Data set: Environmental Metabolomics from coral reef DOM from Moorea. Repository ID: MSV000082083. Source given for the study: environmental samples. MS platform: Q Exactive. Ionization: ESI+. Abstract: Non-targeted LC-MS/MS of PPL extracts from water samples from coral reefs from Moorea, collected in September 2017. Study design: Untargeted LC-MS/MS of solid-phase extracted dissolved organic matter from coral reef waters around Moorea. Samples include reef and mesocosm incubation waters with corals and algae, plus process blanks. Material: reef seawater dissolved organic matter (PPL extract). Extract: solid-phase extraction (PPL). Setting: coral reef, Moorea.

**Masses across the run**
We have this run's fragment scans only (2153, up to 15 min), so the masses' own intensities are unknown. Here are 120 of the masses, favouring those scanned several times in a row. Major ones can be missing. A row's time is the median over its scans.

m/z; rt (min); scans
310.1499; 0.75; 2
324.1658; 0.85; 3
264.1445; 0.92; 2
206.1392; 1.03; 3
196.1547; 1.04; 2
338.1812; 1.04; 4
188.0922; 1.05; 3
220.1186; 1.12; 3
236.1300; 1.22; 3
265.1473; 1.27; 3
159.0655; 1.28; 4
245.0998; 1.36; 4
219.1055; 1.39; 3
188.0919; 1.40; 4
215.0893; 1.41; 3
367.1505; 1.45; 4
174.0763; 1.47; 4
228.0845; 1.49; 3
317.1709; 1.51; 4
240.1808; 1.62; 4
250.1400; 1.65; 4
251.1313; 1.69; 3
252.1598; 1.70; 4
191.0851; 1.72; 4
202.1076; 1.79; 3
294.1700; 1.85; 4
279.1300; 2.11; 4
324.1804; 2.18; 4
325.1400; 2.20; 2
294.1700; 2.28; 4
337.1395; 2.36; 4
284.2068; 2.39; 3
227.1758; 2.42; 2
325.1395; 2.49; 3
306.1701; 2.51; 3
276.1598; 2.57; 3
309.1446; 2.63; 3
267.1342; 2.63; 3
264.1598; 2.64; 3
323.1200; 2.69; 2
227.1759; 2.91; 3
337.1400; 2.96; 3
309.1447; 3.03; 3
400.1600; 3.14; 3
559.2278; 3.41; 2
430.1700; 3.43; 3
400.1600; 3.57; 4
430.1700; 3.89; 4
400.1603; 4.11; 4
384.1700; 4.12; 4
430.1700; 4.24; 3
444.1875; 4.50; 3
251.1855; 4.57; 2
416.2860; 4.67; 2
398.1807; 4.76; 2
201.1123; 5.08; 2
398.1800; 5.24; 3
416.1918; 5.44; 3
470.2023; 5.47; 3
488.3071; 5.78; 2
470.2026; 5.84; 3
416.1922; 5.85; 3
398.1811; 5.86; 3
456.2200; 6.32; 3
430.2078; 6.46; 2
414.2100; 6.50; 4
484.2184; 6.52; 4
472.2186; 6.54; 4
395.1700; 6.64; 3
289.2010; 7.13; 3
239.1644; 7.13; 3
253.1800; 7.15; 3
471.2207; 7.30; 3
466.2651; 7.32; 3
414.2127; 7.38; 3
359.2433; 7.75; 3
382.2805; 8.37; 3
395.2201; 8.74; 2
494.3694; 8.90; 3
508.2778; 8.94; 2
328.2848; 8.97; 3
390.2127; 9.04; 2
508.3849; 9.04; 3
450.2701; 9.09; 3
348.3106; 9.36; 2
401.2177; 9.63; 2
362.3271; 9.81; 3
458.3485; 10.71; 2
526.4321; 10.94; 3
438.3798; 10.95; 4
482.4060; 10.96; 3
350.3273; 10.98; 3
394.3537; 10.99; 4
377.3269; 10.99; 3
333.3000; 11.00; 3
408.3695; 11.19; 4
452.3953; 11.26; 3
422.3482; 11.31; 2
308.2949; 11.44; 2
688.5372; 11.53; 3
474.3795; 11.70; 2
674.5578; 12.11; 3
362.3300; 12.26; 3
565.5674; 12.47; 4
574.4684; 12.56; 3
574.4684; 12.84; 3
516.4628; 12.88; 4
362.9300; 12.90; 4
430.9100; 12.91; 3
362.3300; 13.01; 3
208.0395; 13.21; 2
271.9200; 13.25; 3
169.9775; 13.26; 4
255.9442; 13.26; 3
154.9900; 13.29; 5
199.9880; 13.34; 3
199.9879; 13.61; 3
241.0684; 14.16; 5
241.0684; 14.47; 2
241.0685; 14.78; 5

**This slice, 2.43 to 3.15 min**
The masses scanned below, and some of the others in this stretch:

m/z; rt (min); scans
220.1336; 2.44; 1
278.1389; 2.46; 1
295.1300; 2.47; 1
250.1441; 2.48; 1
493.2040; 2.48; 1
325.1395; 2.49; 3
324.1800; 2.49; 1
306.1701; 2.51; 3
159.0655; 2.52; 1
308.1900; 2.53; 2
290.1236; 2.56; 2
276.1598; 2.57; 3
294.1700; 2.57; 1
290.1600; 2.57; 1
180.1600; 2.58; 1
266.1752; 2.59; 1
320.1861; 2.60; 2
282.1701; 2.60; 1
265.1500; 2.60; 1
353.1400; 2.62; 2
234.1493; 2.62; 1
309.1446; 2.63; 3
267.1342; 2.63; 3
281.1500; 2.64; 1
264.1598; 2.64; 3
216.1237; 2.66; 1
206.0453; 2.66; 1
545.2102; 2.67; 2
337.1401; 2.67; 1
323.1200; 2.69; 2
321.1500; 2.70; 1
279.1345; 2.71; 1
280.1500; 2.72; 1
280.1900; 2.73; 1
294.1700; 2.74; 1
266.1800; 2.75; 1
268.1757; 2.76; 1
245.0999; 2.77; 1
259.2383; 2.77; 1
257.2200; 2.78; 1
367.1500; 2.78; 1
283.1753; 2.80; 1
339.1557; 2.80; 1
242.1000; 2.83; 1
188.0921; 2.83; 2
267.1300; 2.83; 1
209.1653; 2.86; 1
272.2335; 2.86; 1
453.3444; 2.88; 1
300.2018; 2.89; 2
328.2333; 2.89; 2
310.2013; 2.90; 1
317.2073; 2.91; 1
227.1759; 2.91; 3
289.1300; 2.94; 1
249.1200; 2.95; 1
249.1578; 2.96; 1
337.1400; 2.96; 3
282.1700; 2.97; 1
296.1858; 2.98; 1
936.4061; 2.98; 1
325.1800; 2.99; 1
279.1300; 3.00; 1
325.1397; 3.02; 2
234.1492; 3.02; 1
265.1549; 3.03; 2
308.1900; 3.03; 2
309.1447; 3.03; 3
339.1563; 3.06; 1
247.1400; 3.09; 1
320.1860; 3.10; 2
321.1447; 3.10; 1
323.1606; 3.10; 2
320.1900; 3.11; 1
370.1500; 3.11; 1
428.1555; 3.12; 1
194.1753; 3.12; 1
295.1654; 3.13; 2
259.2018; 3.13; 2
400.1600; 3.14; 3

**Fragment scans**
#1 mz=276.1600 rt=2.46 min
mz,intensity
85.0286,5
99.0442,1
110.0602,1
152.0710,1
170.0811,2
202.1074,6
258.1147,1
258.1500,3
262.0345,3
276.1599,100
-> Tentative composition C16H22NO3+. Estimated probability 0.84.
Peak formulas, by exact mass: 85.0286 C4H5O2+ loss of C12H17NO; 99.0442 C5H7O2+ loss of C11H15NO; 110.0602 C6H8NO+ loss of C10H14O2; 152.0710 C8H10NO2+ loss of C8H12O; 170.0811 C8H12NO3+ loss of C8H10; 258.1500 C16H20NO2+ loss of H2O; 276.1599 precursor

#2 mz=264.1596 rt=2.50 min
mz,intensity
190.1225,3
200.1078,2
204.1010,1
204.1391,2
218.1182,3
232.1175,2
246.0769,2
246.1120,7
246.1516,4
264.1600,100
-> Likely formula C15H21NO3 ([M+H]+, ion C15H22NO3+). Estimated probability 0.71.
Peak formulas, by exact mass: 190.1225 C12H16NO+ loss of C3H6O2; 200.1078 C13H14NO+; 204.1391 C13H18NO+ loss of C2H4O2; 218.1182 C13H16NO2+ loss of C2H6O; 264.1600 precursor

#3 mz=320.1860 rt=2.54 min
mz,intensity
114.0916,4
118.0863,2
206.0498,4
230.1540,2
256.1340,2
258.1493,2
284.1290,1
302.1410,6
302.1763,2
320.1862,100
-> Tentative composition C18H26NO4+. Estimated probability 0.75.
Peak formulas, by exact mass: 114.0916 C6H12NO+; 118.0863 C5H12NO2+; 230.1540 C15H20NO+ loss of C3H6O3; 256.1340 C16H18NO2+; 258.1493 C16H20NO2+ loss of C2H6O2; 302.1763 C18H24NO3+ loss of H2O; 320.1862 precursor

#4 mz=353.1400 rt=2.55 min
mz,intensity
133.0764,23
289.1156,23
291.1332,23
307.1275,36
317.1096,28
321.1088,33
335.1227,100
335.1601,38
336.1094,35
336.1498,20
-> Reads as metal adduct ion. Estimated probability 0.64.

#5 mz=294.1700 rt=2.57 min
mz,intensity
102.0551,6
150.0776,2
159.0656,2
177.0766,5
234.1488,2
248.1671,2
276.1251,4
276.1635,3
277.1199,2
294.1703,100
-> The ion is C16H24NO4+. A better scan would help confirm this. Estimated probability 0.97.
Peak formulas, by exact mass: 102.0551 C4H8NO2+ loss of C12H16O2; 159.0656 C7H11O4+ loss of C9H13N; 234.1488 C14H20NO2+ loss of C2H4O2; 294.1703 precursor

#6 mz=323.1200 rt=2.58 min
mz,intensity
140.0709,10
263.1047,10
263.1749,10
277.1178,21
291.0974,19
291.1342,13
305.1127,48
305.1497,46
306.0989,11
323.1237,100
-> By mass alone: 140.0709 C7H10NO2+.

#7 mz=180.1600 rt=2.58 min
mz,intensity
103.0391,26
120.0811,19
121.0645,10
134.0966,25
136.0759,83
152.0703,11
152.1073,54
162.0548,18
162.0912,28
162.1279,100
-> No annotation.

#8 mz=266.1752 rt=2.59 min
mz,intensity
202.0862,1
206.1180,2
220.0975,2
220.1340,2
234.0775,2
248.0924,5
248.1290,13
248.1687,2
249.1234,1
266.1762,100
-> Tentative composition C15H24NO3+.

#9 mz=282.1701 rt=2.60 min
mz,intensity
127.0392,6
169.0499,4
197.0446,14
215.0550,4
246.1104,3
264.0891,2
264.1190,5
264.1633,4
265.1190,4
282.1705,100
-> Likely formula C15H23NO4 ([M+H]+, ion C15H24NO4+).

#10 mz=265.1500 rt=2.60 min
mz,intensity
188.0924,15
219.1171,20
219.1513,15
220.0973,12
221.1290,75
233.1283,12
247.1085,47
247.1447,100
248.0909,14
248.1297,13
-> Unassigned.

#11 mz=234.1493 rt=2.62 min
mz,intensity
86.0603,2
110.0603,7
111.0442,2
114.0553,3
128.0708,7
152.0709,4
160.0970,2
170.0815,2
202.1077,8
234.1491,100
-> The ion is C14H20NO2+. Estimated probability 0.99.
Peak formulas, by exact mass: 86.0603 C4H8NO+ loss of C10H12O; 110.0603 C6H8NO+ loss of C8H12O; 111.0442 C6H7O2+ loss of C8H13N; 114.0553 C5H8NO2+ loss of C9H12; 128.0708 C6H10NO2+ loss of C8H10; 152.0709 C8H10NO2+ loss of C6H10; 234.1491 precursor

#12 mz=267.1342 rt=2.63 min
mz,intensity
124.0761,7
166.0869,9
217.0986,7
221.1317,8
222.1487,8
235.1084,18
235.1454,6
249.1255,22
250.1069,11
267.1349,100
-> Tentative composition C13H19N2O4+. A better scan would help confirm this. Estimated probability 0.90.
Peak formulas, by exact mass: 124.0761 C7H10NO+ loss of C6H9NO3; 166.0869 C9H12NO2+ loss of C4H7NO2; 235.1084 C12H15N2O3+ loss of CH4O; 250.1069 C13H16NO4+ loss of NH3; 267.1349 precursor

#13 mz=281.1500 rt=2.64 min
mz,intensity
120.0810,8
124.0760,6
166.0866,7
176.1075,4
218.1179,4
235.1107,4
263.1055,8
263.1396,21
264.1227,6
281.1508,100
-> Tentative composition C14H21N2O4+. Estimated probability 0.82.
Peak formulas, by exact mass: 120.0810 C8H10N+ loss of C6H11NO4; 124.0760 C7H10NO+ loss of C7H11NO3; 166.0866 C9H12NO2+ loss of C5H9NO2; 176.1075 C11H14NO+ loss of C3H7NO3; 218.1179 C13H16NO2+ loss of CH5NO2; 263.1396 C14H19N2O3+ loss of H2O; 264.1227 C14H18NO4+ loss of NH3; 281.1508 precursor

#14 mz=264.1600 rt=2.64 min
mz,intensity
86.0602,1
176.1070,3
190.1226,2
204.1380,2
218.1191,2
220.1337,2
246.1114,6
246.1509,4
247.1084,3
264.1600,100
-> Tentative composition C15H22NO3+. Estimated probability 0.81.
Peak formulas, by exact mass: 86.0602 C4H8NO+ loss of C11H14O2; 176.1070 C11H14NO+ loss of C4H8O2; 190.1226 C12H16NO+ loss of C3H6O2; 204.1380 C13H18NO+ loss of C2H4O2; 220.1337 C13H18NO2+ loss of C2H4O; 264.1600 precursor

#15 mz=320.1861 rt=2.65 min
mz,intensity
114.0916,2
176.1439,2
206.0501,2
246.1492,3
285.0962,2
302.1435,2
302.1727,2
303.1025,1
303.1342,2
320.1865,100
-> Tentative composition C18H26NO4+.

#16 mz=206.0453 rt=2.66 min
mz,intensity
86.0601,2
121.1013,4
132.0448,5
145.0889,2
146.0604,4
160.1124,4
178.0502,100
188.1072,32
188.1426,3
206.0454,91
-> [M+H]+ of C10H7NO4; a weak lead is xanthurenic acid, O=C(O)c1cc(O)c2cccc(O)c2n1 or something close to it. A better scan would help confirm this. Estimated probability 0.51.
Candidates for C10H7NO4 [M+H]+, with the chance of each: 0.22 xanthurenic acid, O=C(O)c1cc(O)c2cccc(O)c2n1; 0.78 not listed
Peak formulas, by exact mass: 132.0448 C8H6NO+ loss of C2H2O3; 178.0502 C9H8NO3+ loss of CO; 206.0454 precursor

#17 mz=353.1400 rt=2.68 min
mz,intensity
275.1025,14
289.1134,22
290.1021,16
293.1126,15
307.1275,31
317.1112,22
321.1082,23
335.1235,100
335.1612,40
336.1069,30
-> Reads as metal adduct ion. Estimated probability 0.64.

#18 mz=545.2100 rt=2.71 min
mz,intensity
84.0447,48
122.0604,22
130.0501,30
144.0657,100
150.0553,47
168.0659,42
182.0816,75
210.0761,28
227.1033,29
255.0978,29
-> Likely formula C22H32N4O12 ([M+H]+, ion C22H33N4O12+). Estimated probability 0.89.
Peak formulas, by exact mass: 84.0447 C4H6NO+; 122.0604 C7H8NO+; 130.0501 C5H8NO3+; 144.0657 C6H10NO3+; 150.0553 C8H8NO2+; 168.0659 C8H10NO3+; 182.0816 C9H12NO3+; 210.0761 C10H12NO4+; 227.1033 C10H15N2O4+; 255.0978 C11H15N2O5+

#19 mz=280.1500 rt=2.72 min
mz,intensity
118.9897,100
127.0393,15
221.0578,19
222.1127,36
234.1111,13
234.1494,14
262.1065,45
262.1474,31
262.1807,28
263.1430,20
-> Unknown.

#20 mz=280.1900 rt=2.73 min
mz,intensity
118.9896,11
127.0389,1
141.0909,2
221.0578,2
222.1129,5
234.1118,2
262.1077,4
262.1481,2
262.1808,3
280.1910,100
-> Tentative composition C16H26NO3+.

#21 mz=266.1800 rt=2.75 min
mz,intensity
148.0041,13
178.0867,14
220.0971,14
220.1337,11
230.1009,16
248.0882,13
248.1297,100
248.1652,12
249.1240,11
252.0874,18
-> No annotation.

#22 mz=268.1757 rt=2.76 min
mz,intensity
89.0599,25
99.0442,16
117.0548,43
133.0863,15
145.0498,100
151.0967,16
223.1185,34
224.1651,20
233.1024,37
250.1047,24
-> Likely formula C11H22O6 ([M+NH4]+, ion C11H26NO6+). Estimated probability 0.88.
Peak formulas, by exact mass: 89.0599 C4H9O2+ loss of C7H17NO4; 99.0442 C5H7O2+; 117.0548 C5H9O3+; 133.0863 C6H13O3+ loss of C5H13NO3; 145.0498 C6H9O4+; 151.0967 C6H15O4+ loss of C5H11NO2; 223.1185 C9H19O6+ loss of C2H7N

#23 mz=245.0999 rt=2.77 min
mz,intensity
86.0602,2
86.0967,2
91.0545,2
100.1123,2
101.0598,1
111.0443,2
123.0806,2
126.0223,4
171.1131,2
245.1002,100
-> By mass alone: 171.1131 C8H15N2O2+, 101.0598 C5H9O2+, 91.0545 C7H7+, 86.0967 C5H12N+, 86.0602 C4H8NO+. Commonly read as 91.0545 (benzyl or tropylium), 86.0967 (leucine or isoleucine immonium), though other structures fit.

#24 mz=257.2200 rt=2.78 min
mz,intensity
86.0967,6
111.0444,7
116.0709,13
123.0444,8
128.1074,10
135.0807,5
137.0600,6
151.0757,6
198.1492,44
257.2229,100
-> No annotation.

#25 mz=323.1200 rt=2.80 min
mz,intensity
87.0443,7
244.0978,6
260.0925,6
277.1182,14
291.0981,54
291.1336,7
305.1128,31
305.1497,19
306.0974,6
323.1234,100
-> By mass alone: 87.0443 C4H7O2+.

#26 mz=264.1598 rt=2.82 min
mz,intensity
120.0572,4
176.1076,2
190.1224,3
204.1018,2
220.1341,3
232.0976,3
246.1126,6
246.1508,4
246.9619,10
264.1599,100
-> The ion is C15H22NO3+. Estimated probability 0.91.
Peak formulas, by exact mass: 120.0572 C8H8O+•; 176.1076 C11H14NO+ loss of C4H8O2; 190.1224 C12H16NO+ loss of C3H6O2; 204.1018 C12H14NO2+ loss of C3H8O; 220.1341 C13H18NO2+ loss of C2H4O; 264.1599 precursor

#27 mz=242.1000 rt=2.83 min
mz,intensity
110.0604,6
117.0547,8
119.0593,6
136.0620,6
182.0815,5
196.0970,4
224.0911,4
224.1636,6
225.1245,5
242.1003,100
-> Tentative composition C9H17NNaO5+. A better scan would help confirm this.

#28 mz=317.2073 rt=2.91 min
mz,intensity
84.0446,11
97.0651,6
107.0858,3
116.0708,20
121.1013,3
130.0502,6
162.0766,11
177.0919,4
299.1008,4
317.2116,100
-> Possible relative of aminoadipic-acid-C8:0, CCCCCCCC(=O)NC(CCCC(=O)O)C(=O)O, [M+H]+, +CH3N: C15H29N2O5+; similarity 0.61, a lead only. Candidate ion formulas, none certain: C15H29N2O5+, score 0.32. By mass alone: 130.0502 C5H8NO3+, 121.1013 C9H13+, 116.0708 C5H10NO2+, 107.0858 C8H11+, 97.0651 C6H9O+, 84.0446 C4H6NO+. Commonly read as 84.0446 (glutamate or glutamine fragment), though other structures fit.

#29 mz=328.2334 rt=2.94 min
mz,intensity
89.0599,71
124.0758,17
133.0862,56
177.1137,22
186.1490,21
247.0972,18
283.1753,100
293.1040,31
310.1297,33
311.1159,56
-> Likely formula C14H30O7 ([M+NH4]+, ion C14H34NO7+).

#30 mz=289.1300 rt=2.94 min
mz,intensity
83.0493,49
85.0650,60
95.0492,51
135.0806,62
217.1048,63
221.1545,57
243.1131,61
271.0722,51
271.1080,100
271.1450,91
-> By mass alone: 135.0806 C9H11O+, 95.0492 C6H7O+, 85.0650 C5H9O+, 83.0493 C5H7O+.

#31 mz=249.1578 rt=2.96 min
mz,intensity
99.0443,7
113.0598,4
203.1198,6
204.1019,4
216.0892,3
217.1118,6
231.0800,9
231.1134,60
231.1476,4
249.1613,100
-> By mass alone: 113.0598 C6H9O2+, 99.0443 C5H7O2+.

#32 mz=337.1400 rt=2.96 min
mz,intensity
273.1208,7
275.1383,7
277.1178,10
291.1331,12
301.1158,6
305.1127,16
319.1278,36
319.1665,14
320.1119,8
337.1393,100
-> Tentative composition C16H21N2O6+. Estimated probability 0.81.
Peak formulas, by exact mass: 273.1208 C12H19NO6+•; 275.1383 C15H19N2O3+ loss of CH2O3; 277.1178 C14H17N2O4+ loss of C2H4O2; 305.1127 C15H17N2O5+ loss of CH4O; 337.1393 precursor

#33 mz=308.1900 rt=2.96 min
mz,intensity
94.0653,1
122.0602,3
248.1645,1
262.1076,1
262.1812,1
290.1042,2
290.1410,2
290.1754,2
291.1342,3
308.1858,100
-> By mass alone: 94.0653 C6H8N+.

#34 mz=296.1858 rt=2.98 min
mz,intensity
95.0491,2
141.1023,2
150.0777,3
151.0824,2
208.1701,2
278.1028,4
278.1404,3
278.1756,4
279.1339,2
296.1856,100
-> Tentative composition C16H26NO4+. A better scan would help confirm this.

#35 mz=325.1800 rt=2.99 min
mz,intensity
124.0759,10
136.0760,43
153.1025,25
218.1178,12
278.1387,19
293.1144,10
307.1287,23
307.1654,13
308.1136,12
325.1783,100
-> By mass alone: 153.1025 C8H13N2O+, 136.0760 C8H10NO+, 124.0759 C7H10NO+. Commonly read as 136.0760 (tyrosine immonium), though other structures fit.

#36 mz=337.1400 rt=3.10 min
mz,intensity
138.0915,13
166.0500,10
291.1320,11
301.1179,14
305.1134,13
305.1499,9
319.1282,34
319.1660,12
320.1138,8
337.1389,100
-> Likely formula C16H20N2O6 ([M+H]+, ion C16H21N2O6+). Estimated probability 0.70.
Peak formulas, by exact mass: 138.0915 C8H12NO+ loss of C8H9NO5; 166.0500 C8H8NO3+ loss of C8H13NO3; 301.1179 C16H17N2O4+ loss of 2 H2O; 305.1134 C15H17N2O5+ loss of CH4O; 319.1282 C16H19N2O5+ loss of H2O; 320.1138 C16H18NO6+ loss of NH3; 337.1389 precursor

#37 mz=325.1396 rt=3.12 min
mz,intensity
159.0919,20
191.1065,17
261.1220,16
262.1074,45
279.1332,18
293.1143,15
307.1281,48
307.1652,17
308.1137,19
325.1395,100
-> The ion is C15H21N2O6+. Estimated probability 0.99.
Peak formulas, by exact mass: 159.0919 C10H11N2+ loss of C5H10O6; 191.1065 C12H15O2+ loss of C3H6N2O4; 262.1074 C14H16NO4+ loss of CH5NO2; 279.1332 C14H19N2O4+ loss of CH2O2; 293.1143 C14H17N2O5+ loss of CH4O; 307.1281 C15H19N2O5+ loss of H2O; 308.1137 C15H18NO6+ loss of NH3; 325.1395 precursor

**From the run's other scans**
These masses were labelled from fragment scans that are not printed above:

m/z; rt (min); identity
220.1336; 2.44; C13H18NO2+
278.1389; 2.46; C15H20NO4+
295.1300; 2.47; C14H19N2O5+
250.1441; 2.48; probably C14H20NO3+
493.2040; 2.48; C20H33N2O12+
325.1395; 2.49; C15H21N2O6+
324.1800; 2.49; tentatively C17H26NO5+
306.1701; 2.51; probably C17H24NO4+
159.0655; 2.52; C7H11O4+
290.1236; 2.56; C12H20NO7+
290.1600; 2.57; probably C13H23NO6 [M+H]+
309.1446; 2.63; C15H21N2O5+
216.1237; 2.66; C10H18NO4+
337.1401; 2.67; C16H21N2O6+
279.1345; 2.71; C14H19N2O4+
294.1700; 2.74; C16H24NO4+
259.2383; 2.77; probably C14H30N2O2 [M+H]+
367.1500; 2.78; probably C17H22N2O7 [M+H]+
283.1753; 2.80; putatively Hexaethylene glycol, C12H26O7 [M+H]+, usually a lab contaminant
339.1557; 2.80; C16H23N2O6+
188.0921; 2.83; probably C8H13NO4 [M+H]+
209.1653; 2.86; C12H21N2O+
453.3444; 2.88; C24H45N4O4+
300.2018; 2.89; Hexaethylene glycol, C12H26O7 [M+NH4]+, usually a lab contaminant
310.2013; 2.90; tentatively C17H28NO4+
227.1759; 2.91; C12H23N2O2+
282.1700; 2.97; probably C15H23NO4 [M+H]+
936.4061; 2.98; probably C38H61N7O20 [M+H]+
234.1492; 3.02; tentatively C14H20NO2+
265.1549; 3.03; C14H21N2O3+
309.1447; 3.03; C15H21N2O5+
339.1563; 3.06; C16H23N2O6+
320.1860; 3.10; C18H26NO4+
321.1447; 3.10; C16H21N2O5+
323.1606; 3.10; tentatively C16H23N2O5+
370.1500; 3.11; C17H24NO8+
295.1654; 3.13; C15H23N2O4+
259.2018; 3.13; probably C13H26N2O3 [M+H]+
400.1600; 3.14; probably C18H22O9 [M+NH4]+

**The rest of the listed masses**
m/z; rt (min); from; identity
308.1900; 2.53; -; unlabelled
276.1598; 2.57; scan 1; tentatively C16H22NO3+
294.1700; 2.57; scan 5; probably C16H24NO4+
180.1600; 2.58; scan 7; unlabelled
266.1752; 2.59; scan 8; tentatively C15H24NO3+
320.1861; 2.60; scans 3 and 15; tentatively C18H26NO4+
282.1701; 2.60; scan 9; probably C15H23NO4 [M+H]+
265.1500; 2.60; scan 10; unlabelled
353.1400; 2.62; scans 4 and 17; probably a metal adduct ion
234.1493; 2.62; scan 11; C14H20NO2+
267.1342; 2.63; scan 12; tentatively C13H19N2O4+
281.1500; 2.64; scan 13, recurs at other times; tentatively C14H21N2O4+ (perhaps background, or a peak's tail)
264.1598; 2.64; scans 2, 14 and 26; probably C15H21NO3 [M+H]+
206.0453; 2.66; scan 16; tentatively xanthurenic acid or an isomer, C10H7NO4 [M+H]+
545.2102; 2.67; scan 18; probably C22H32N4O12 [M+H]+
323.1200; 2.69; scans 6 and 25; unlabelled
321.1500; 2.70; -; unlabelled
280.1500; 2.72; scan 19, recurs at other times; unlabelled (perhaps background, or a peak's tail)
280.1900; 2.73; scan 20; tentatively C16H26NO3+
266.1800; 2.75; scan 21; unlabelled
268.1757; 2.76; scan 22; probably C11H22O6 [M+NH4]+
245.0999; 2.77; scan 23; unlabelled
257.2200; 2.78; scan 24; unlabelled
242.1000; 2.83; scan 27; tentatively C9H17NNaO5+
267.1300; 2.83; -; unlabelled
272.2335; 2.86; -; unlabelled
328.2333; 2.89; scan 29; probably C14H30O7 [M+NH4]+, in a PEG-type series, so probably a contaminant
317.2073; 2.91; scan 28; unlabelled
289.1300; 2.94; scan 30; unlabelled
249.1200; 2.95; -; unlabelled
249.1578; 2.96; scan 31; unlabelled
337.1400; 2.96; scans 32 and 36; probably C16H20N2O6 [M+H]+
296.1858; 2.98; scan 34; tentatively C16H26NO4+
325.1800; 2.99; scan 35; unlabelled
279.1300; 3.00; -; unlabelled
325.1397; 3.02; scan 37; C15H21N2O6+
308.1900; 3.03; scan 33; unlabelled
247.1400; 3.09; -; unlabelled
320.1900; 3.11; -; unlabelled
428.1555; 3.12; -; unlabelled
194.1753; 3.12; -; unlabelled